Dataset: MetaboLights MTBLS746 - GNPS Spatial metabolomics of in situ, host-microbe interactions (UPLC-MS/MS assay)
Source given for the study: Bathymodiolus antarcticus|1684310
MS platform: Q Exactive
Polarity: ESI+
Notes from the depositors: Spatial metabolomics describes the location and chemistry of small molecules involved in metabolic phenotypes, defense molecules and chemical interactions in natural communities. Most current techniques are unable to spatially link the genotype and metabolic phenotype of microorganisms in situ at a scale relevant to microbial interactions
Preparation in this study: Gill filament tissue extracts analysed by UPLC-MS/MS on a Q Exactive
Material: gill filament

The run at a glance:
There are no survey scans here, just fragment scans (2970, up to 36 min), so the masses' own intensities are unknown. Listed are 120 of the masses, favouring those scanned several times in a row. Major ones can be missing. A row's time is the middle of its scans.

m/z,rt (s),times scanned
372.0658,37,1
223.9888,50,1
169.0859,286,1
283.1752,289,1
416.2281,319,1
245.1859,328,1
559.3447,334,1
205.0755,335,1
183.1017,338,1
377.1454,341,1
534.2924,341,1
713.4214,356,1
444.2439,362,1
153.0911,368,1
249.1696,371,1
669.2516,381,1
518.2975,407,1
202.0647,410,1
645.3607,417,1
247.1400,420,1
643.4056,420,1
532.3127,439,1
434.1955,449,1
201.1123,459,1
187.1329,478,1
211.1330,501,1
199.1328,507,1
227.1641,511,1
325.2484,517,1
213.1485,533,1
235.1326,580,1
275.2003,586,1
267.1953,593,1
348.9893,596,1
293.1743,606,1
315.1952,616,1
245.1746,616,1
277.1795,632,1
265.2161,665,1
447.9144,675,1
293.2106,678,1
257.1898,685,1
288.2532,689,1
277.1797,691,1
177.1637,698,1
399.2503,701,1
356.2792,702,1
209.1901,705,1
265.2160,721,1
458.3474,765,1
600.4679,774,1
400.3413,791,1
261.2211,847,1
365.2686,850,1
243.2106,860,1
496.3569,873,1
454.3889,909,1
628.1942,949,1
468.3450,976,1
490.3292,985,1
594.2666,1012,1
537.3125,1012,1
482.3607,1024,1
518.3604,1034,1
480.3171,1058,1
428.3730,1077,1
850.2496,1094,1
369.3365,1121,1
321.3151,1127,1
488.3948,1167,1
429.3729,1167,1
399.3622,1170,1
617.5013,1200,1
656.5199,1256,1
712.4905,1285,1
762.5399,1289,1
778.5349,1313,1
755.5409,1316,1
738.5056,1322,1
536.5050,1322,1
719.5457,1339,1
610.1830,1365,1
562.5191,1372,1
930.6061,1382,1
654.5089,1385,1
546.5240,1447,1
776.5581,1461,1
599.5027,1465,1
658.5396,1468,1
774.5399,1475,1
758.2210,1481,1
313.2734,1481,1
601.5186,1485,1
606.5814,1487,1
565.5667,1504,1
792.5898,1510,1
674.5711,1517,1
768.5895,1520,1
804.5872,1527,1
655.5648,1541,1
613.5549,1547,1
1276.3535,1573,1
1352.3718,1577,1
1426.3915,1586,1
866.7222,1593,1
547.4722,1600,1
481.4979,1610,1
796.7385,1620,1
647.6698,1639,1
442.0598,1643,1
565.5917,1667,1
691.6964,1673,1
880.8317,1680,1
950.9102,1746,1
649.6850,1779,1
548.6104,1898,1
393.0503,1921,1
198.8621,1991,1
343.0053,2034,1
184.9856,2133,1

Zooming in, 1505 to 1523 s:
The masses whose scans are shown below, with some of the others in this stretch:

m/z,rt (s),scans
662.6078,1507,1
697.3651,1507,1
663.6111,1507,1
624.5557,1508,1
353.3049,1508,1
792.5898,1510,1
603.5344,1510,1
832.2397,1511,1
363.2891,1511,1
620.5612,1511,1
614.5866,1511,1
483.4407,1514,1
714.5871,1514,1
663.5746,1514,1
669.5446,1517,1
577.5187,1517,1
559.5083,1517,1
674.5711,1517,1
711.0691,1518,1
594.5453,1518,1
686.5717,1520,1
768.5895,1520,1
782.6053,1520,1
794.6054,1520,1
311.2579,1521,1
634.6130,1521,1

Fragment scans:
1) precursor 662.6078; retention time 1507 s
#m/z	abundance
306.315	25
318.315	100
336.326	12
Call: Ion formula C42H80NO4+; adduct and structure open.

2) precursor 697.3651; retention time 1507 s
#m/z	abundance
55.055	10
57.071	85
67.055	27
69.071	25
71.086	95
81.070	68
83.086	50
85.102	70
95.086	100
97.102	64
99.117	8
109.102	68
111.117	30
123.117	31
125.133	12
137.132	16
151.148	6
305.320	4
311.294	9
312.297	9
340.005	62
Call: By mass alone: 137.132 C10H17+, 125.133 C9H17+, 123.117 C9H15+, 111.117 C8H15+, 109.102 C8H13+, 99.117 C7H15+, 97.102 C7H13+, 95.086 C7H11+, 85.102 C6H13+, 83.086 C6H11+, 81.070 C6H9+, 71.086 C5H11+, 69.071 C5H9+, 67.055 C5H7+.

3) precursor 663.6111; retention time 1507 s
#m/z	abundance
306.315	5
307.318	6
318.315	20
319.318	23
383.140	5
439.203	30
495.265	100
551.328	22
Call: Ion formula C42H80NO4+; adduct and structure open. The selected precursor is its M+1 isotope peak.

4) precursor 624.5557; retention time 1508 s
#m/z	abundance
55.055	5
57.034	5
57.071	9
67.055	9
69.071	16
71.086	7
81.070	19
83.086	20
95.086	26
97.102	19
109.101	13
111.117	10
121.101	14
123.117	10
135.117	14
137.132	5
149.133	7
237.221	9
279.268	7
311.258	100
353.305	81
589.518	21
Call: diacylglycerol; DG 16:1_19:1; C38H70O5; [M+NH4]+.
Fragment ions:
- 55.055: C4H7+
- 57.034: C3H5O+
- 57.071: C4H9+
- 67.055: C5H7+
- 69.071: C5H9+
- 71.086: C5H11+
- 81.070: C6H9+
- 83.086: C6H11+
- 95.086: C7H11+
- 97.102: C7H13+
- 109.101: C8H13+
- 111.117: C8H15+
- 121.101: C9H13+
- 123.117: C9H15+
- 135.117: C10H15+
- 137.132: C10H17+
- 149.133: C11H17+
- 237.221: C16H29O+

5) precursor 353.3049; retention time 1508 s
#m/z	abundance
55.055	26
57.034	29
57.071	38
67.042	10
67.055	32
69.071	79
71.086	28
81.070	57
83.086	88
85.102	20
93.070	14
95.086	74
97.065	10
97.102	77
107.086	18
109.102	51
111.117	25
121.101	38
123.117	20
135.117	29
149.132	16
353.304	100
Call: Likely the lipid MG 19:1 (C22H42O4, [M+H-H2O]+).
Fragment ions:
- 55.055: C4H7+
- 57.034: C3H5O+
- 57.071: C4H9+
- 67.055: C5H7+
- 69.071: C5H9+
- 71.086: C5H11+
- 81.070: C6H9+
- 83.086: C6H11+
- 85.102: C6H13+
- 93.070: C7H9+
- 95.086: C7H11+
- 97.065: C6H9O+
- 97.102: C7H13+
- 107.086: C8H11+
- 109.102: C8H13+
- 111.117: C8H15+
- 121.101: C9H13+
- 123.117: C9H15+
- 135.117: C10H15+
- 149.132: C11H17+
- 353.304: C22H41O3+ precursor

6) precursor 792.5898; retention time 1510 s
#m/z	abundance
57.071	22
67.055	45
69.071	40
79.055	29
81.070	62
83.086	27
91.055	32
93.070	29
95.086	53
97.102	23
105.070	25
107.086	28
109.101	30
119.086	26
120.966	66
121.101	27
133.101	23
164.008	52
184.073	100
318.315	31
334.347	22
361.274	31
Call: [M+H]+ of PC O-38:6, C46H82NO7P (rule-based lipid annotation).
Fragment ions:
- 57.071: C4H9+
- 67.055: C5H7+
- 69.071: C5H9+
- 79.055: C6H7+
- 81.070: C6H9+
- 83.086: C6H11+
- 91.055: C7H7+
- 93.070: C7H9+
- 95.086: C7H11+
- 97.102: C7H13+
- 105.070: C8H9+
- 107.086: C8H11+
- 109.101: C8H13+
- 119.086: C9H11+
- 121.101: C9H13+
- 133.101: C10H13+
- 184.073: C5H15NO4P+
- 361.274: C23H37O3+

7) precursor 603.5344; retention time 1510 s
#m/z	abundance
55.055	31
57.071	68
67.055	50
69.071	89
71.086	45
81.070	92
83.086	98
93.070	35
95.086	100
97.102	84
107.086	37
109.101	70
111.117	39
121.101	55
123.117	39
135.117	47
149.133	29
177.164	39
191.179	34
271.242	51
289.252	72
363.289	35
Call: C39H71O4+; most likely C39H72O5 as [M+H-H2O]+. No structure assigned. Class: Glycerolipids.
Fragment ions:
- 55.055: C4H7+
- 57.071: C4H9+
- 67.055: C5H7+
- 69.071: C5H9+
- 71.086: C5H11+
- 81.070: C6H9+
- 83.086: C6H11+
- 93.070: C7H9+
- 95.086: C7H11+
- 97.102: C7H13+
- 107.086: C8H11+
- 109.101: C8H13+
- 111.117: C8H15+
- 121.101: C9H13+
- 123.117: C9H15+
- 135.117: C10H15+
- 149.133: C11H17+
- 177.164: C13H21+
- 191.179: C14H23+
- 271.242: C20H31+

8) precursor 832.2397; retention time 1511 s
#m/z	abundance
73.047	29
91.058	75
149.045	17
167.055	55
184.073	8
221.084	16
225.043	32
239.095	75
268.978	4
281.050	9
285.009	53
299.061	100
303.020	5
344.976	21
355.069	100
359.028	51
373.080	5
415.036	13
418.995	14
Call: Likely siloxane background ion.

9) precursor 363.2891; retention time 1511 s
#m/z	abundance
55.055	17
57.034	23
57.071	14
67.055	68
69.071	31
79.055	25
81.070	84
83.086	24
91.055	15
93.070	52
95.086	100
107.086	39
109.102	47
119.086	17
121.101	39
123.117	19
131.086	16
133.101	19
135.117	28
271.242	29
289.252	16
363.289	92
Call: Ion formula C23H39O3+; adduct and structure open.
Fragment ions:
- 55.055: C4H7+
- 57.034: C3H5O+
- 57.071: C4H9+
- 67.055: C5H7+
- 69.071: C5H9+
- 79.055: C6H7+
- 81.070: C6H9+
- 83.086: C6H11+
- 91.055: C7H7+
- 93.070: C7H9+
- 95.086: C7H11+
- 107.086: C8H11+
- 109.102: C8H13+
- 119.086: C9H11+
- 121.101: C9H13+
- 123.117: C9H15+
- 131.086: C10H11+
- 133.101: C10H13+
- 135.117: C10H15+
- 363.289: C23H39O3+ precursor

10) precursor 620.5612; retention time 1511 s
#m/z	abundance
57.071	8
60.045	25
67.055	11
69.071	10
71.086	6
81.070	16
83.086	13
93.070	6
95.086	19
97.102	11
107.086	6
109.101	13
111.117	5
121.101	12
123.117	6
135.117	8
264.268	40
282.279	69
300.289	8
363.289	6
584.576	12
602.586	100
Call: By mass alone: 135.117 C10H15+, 123.117 C9H15+, 121.101 C9H13+, 111.117 C8H15+, 109.101 C8H13+, 107.086 C8H11+, 97.102 C7H13+, 95.086 C7H11+, 93.070 C7H9+, 83.086 C6H11+, 81.070 C6H9+, 71.086 C5H11+, 69.071 C5H9+.

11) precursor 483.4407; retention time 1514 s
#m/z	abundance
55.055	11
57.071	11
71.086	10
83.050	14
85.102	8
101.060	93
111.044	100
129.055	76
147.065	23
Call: C30H59O4+; most likely C30H58O4 as [M+H]+. No structure assigned.
Ranked candidates for C30H58O4 [M+H]+:
- 6-oxo-6-tetracosoxyhexanoic acid, CCCCCCCCCCCCCCCCCCCCCCCCOC(=O)CCCCC(=O)O: 8%
- didodecyl hexanedioate, CCCCCCCCCCCCOC(=O)CCCCC(=O)OCCCCCCCCCCCC: 6%
- 6-O-tridecyl 1-O-undecyl hexanedioate, CCCCCCCCCCCCCOC(=O)CCCCC(=O)OCCCCCCCCCCC: 4%
- not listed: 82%
Fragment ions:
- 55.055: C4H7+
- 57.071: C4H9+
- 71.086: C5H11+
- 83.050: C5H7O+
- 85.102: C6H13+
- 101.060: C5H9O2+
- 111.044: C6H7O2+
- 129.055: C6H9O3+
- 147.065: C6H11O4+

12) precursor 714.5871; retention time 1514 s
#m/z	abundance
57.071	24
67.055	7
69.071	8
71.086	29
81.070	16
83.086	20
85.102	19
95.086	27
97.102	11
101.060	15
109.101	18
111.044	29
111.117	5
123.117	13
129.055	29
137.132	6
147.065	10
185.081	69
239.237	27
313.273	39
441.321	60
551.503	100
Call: Ion formula C41H80NO8+; adduct and structure open. Class: Glycerolipids.
Fragment ions:
- 57.071: C4H9+
- 67.055: C5H7+
- 69.071: C5H9+
- 71.086: C5H11+
- 81.070: C6H9+
- 83.086: C6H11+
- 85.102: C6H13+
- 95.086: C7H11+
- 97.102: C7H13+
- 101.060: C5H9O2+
- 109.101: C8H13+
- 111.044: C6H7O2+
- 111.117: C8H15+
- 123.117: C9H15+
- 129.055: C6H9O3+
- 137.132: C10H17+
- 147.065: C6H11O4+
- 185.081: C9H13O4+
- 239.237: C16H31O+

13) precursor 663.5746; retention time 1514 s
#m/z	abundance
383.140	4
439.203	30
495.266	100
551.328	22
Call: Ion formula C41H76NO5+; adduct and structure open. The selected precursor is its M+1 isotope peak.

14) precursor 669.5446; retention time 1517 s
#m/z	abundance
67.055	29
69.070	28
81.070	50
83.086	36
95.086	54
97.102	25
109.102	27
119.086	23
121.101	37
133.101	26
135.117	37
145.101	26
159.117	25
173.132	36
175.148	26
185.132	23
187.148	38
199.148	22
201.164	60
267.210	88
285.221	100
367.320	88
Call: Tentative composition C43H73O5+. Class: Glycerolipids.
Fragment ions:
- 67.055: C5H7+
- 69.070: C5H9+
- 81.070: C6H9+
- 83.086: C6H11+
- 95.086: C7H11+
- 97.102: C7H13+
- 109.102: C8H13+
- 119.086: C9H11+
- 121.101: C9H13+
- 133.101: C10H13+
- 135.117: C10H15+
- 145.101: C11H13+
- 159.117: C12H15+
- 173.132: C13H17+
- 175.148: C13H19+
- 185.132: C14H17+
- 187.148: C14H19+
- 199.148: C15H19+
- 201.164: C15H21+

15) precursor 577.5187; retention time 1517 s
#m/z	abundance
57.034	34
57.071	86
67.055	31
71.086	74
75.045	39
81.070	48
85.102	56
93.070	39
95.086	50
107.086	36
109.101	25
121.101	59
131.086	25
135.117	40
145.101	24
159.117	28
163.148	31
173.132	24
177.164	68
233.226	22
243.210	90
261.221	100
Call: Ion formula C37H69O4+; adduct and structure open. Class: Glycerolipids.
Fragment ions:
- 57.034: C3H5O+
- 57.071: C4H9+
- 67.055: C5H7+
- 71.086: C5H11+
- 75.045: C3H7O2+
- 81.070: C6H9+
- 85.102: C6H13+
- 93.070: C7H9+
- 95.086: C7H11+
- 107.086: C8H11+
- 109.101: C8H13+
- 121.101: C9H13+
- 131.086: C10H11+
- 135.117: C10H15+
- 145.101: C11H13+
- 159.117: C12H15+
- 163.148: C12H19+
- 173.132: C13H17+
- 177.164: C13H21+

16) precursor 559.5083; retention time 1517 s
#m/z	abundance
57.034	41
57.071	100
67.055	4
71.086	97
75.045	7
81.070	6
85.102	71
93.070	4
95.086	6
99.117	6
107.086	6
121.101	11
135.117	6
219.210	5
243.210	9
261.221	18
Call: Tentative composition C37H67O3+. Another ion of the same compound would help confirm this.
Fragment ions:
- 57.034: C3H5O+
- 57.071: C4H9+
- 67.055: C5H7+
- 71.086: C5H11+
- 75.045: C3H7O2+
- 81.070: C6H9+
- 85.102: C6H13+
- 93.070: C7H9+
- 95.086: C7H11+
- 99.117: C7H15+
- 107.086: C8H11+
- 121.101: C9H13+
- 135.117: C10H15+
- 219.210: C16H27+
- 243.210: C18H27+

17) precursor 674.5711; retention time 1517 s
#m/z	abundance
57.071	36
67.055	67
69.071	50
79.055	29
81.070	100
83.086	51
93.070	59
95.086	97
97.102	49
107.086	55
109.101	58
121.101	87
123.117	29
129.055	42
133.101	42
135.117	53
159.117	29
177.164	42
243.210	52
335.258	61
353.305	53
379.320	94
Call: Tentative composition C42H76NO5+.
Fragment ions:
- 57.071: C4H9+
- 67.055: C5H7+
- 69.071: C5H9+
- 79.055: C6H7+
- 81.070: C6H9+
- 83.086: C6H11+
- 93.070: C7H9+
- 95.086: C7H11+
- 97.102: C7H13+
- 107.086: C8H11+
- 109.101: C8H13+
- 121.101: C9H13+
- 123.117: C9H15+
- 129.055: C6H9O3+
- 133.101: C10H13+
- 135.117: C10H15+
- 159.117: C12H15+
- 177.164: C13H21+
- 243.210: C18H27+

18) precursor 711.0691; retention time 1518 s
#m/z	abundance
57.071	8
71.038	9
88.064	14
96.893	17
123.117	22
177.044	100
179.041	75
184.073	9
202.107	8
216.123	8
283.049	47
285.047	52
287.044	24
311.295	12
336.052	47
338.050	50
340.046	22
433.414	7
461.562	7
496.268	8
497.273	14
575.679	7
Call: By mass alone: 123.117 C9H15+.

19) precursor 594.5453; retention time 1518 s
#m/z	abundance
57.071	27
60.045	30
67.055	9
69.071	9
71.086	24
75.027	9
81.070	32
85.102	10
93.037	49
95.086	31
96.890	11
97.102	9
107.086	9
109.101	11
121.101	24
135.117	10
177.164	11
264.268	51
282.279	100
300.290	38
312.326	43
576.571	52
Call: Tentative composition C37H72NO4+.
Fragment ions:
- 57.071: C4H9+
- 60.045: C2H6NO+
- 67.055: C5H7+
- 69.071: C5H9+
- 71.086: C5H11+
- 81.070: C6H9+
- 85.102: C6H13+
- 95.086: C7H11+
- 97.102: C7H13+
- 107.086: C8H11+
- 109.101: C8H13+
- 121.101: C9H13+
- 135.117: C10H15+
- 177.164: C13H21+
- 264.268: C18H34N+
- 300.290: C18H38NO2+

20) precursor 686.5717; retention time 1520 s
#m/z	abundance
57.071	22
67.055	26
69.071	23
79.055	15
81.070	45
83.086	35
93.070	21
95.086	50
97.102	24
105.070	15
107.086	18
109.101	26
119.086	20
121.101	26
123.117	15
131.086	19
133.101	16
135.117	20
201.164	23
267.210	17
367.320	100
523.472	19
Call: Ion formula C43H76NO5+; adduct and structure open. Class: Glycerolipids.
Fragment ions:
- 57.071: C4H9+
- 67.055: C5H7+
- 69.071: C5H9+
- 79.055: C6H7+
- 81.070: C6H9+
- 83.086: C6H11+
- 93.070: C7H9+
- 95.086: C7H11+
- 97.102: C7H13+
- 105.070: C8H9+
- 107.086: C8H11+
- 109.101: C8H13+
- 119.086: C9H11+
- 121.101: C9H13+
- 123.117: C9H15+
- 131.086: C10H11+
- 133.101: C10H13+
- 135.117: C10H15+
- 201.164: C15H21+
- 523.472: C33H63O4+

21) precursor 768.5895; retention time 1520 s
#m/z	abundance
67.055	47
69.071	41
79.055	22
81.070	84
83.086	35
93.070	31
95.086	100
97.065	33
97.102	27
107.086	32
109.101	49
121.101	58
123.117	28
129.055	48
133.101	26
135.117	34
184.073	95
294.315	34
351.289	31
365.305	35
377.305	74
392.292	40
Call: [M+H]+ of PC O-36:4, C44H82NO7P (rule-based lipid annotation).
Fragment ions:
- 67.055: C5H7+
- 69.071: C5H9+
- 79.055: C6H7+
- 81.070: C6H9+
- 83.086: C6H11+
- 93.070: C7H9+
- 95.086: C7H11+
- 97.065: C6H9O+
- 97.102: C7H13+
- 107.086: C8H11+
- 109.101: C8H13+
- 121.101: C9H13+
- 123.117: C9H15+
- 129.055: C6H9O3+
- 133.101: C10H13+
- 135.117: C10H15+
- 184.073: C5H15NO4P+
- 294.315: C20H40N+
- 392.292: C24H40O4+•

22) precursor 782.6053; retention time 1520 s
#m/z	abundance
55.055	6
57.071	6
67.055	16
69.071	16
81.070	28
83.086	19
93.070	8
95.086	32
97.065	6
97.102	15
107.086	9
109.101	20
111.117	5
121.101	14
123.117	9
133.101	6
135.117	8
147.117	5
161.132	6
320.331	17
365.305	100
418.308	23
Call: Ion formula C45H85NO7P+; adduct and structure open. Class: Glycerophospholipids.
Fragment ions:
- 55.055: C4H7+
- 57.071: C4H9+
- 67.055: C5H7+
- 69.071: C5H9+
- 81.070: C6H9+
- 83.086: C6H11+
- 93.070: C7H9+
- 95.086: C7H11+
- 97.065: C6H9O+
- 97.102: C7H13+
- 107.086: C8H11+
- 109.101: C8H13+
- 111.117: C8H15+
- 121.101: C9H13+
- 123.117: C9H15+
- 133.101: C10H13+
- 135.117: C10H15+
- 147.117: C11H15+
- 161.132: C12H17+
- 418.308: C26H42O4+•

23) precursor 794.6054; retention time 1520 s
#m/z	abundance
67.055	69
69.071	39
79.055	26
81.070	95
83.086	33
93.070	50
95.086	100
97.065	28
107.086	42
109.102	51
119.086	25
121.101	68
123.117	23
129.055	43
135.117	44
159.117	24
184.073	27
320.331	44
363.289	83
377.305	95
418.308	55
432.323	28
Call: Tentative composition C46H85NO7P+.
Fragment ions:
- 67.055: C5H7+
- 69.071: C5H9+
- 79.055: C6H7+
- 81.070: C6H9+
- 83.086: C6H11+
- 93.070: C7H9+
- 95.086: C7H11+
- 97.065: C6H9O+
- 107.086: C8H11+
- 109.102: C8H13+
- 119.086: C9H11+
- 121.101: C9H13+
- 123.117: C9H15+
- 129.055: C6H9O3+
- 135.117: C10H15+
- 159.117: C12H15+
- 184.073: C5H15NO4P+
- 418.308: C26H42O4+•
- 432.323: C27H44O4+•

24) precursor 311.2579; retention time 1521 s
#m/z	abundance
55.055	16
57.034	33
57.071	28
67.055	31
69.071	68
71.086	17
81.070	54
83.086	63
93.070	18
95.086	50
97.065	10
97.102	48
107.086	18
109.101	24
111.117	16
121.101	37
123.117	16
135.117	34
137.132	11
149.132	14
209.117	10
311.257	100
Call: Ion formula C19H35O3+; adduct and structure open. Class: Glycerolipids. May be an in-source fragment.
Fragment ions:
- 55.055: C4H7+
- 57.034: C3H5O+
- 57.071: C4H9+
- 67.055: C5H7+
- 69.071: C5H9+
- 71.086: C5H11+
- 81.070: C6H9+
- 83.086: C6H11+
- 93.070: C7H9+
- 95.086: C7H11+
- 97.065: C6H9O+
- 97.102: C7H13+
- 107.086: C8H11+
- 109.101: C8H13+
- 111.117: C8H15+
- 121.101: C9H13+
- 123.117: C9H15+
- 135.117: C10H15+
- 137.132: C10H17+
- 149.132: C11H17+
- 311.257: C19H35O3+ precursor

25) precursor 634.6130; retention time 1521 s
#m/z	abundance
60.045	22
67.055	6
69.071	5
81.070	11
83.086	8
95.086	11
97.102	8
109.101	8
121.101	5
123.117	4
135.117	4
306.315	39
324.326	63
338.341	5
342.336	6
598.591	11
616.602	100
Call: Ion formula C41H80NO3+; adduct and structure open.

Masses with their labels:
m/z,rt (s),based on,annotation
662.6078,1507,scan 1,probably C42H80NO4+
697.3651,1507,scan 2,unknown
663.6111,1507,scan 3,perhaps an isotope peak of C42H80NO4+
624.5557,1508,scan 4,"DG 16:1_19:1, C38H70O5 [M+NH4]+"
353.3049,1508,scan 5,"likely MG 19:1, C22H42O4 [M+H-H2O]+"
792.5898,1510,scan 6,"PC O-38:6, C46H82NO7P [M+H]+"
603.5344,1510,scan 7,probably C39H72O5 [M+H-H2O]+
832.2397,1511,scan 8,probably a siloxane background ion
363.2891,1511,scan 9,C23H39O3+
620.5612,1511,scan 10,unknown
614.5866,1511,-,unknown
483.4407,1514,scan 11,probably C30H58O4 [M+H]+
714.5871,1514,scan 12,C41H80NO8+
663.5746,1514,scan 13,perhaps an isotope peak of C41H76NO5+
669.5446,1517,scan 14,tentatively C43H73O5+
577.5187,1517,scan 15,C37H69O4+
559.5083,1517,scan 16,tentatively C37H67O3+
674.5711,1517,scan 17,tentatively C42H76NO5+
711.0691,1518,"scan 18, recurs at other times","unknown (perhaps background, or a peak's tail)"
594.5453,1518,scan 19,tentatively C37H72NO4+
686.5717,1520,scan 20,C43H76NO5+
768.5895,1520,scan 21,"PC O-36:4, C44H82NO7P [M+H]+"
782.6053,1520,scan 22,C45H85NO7P+
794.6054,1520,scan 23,tentatively C46H85NO7P+
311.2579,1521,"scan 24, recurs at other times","C19H35O3+ (perhaps background, or a peak's tail)"
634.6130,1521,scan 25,probably C41H80NO3+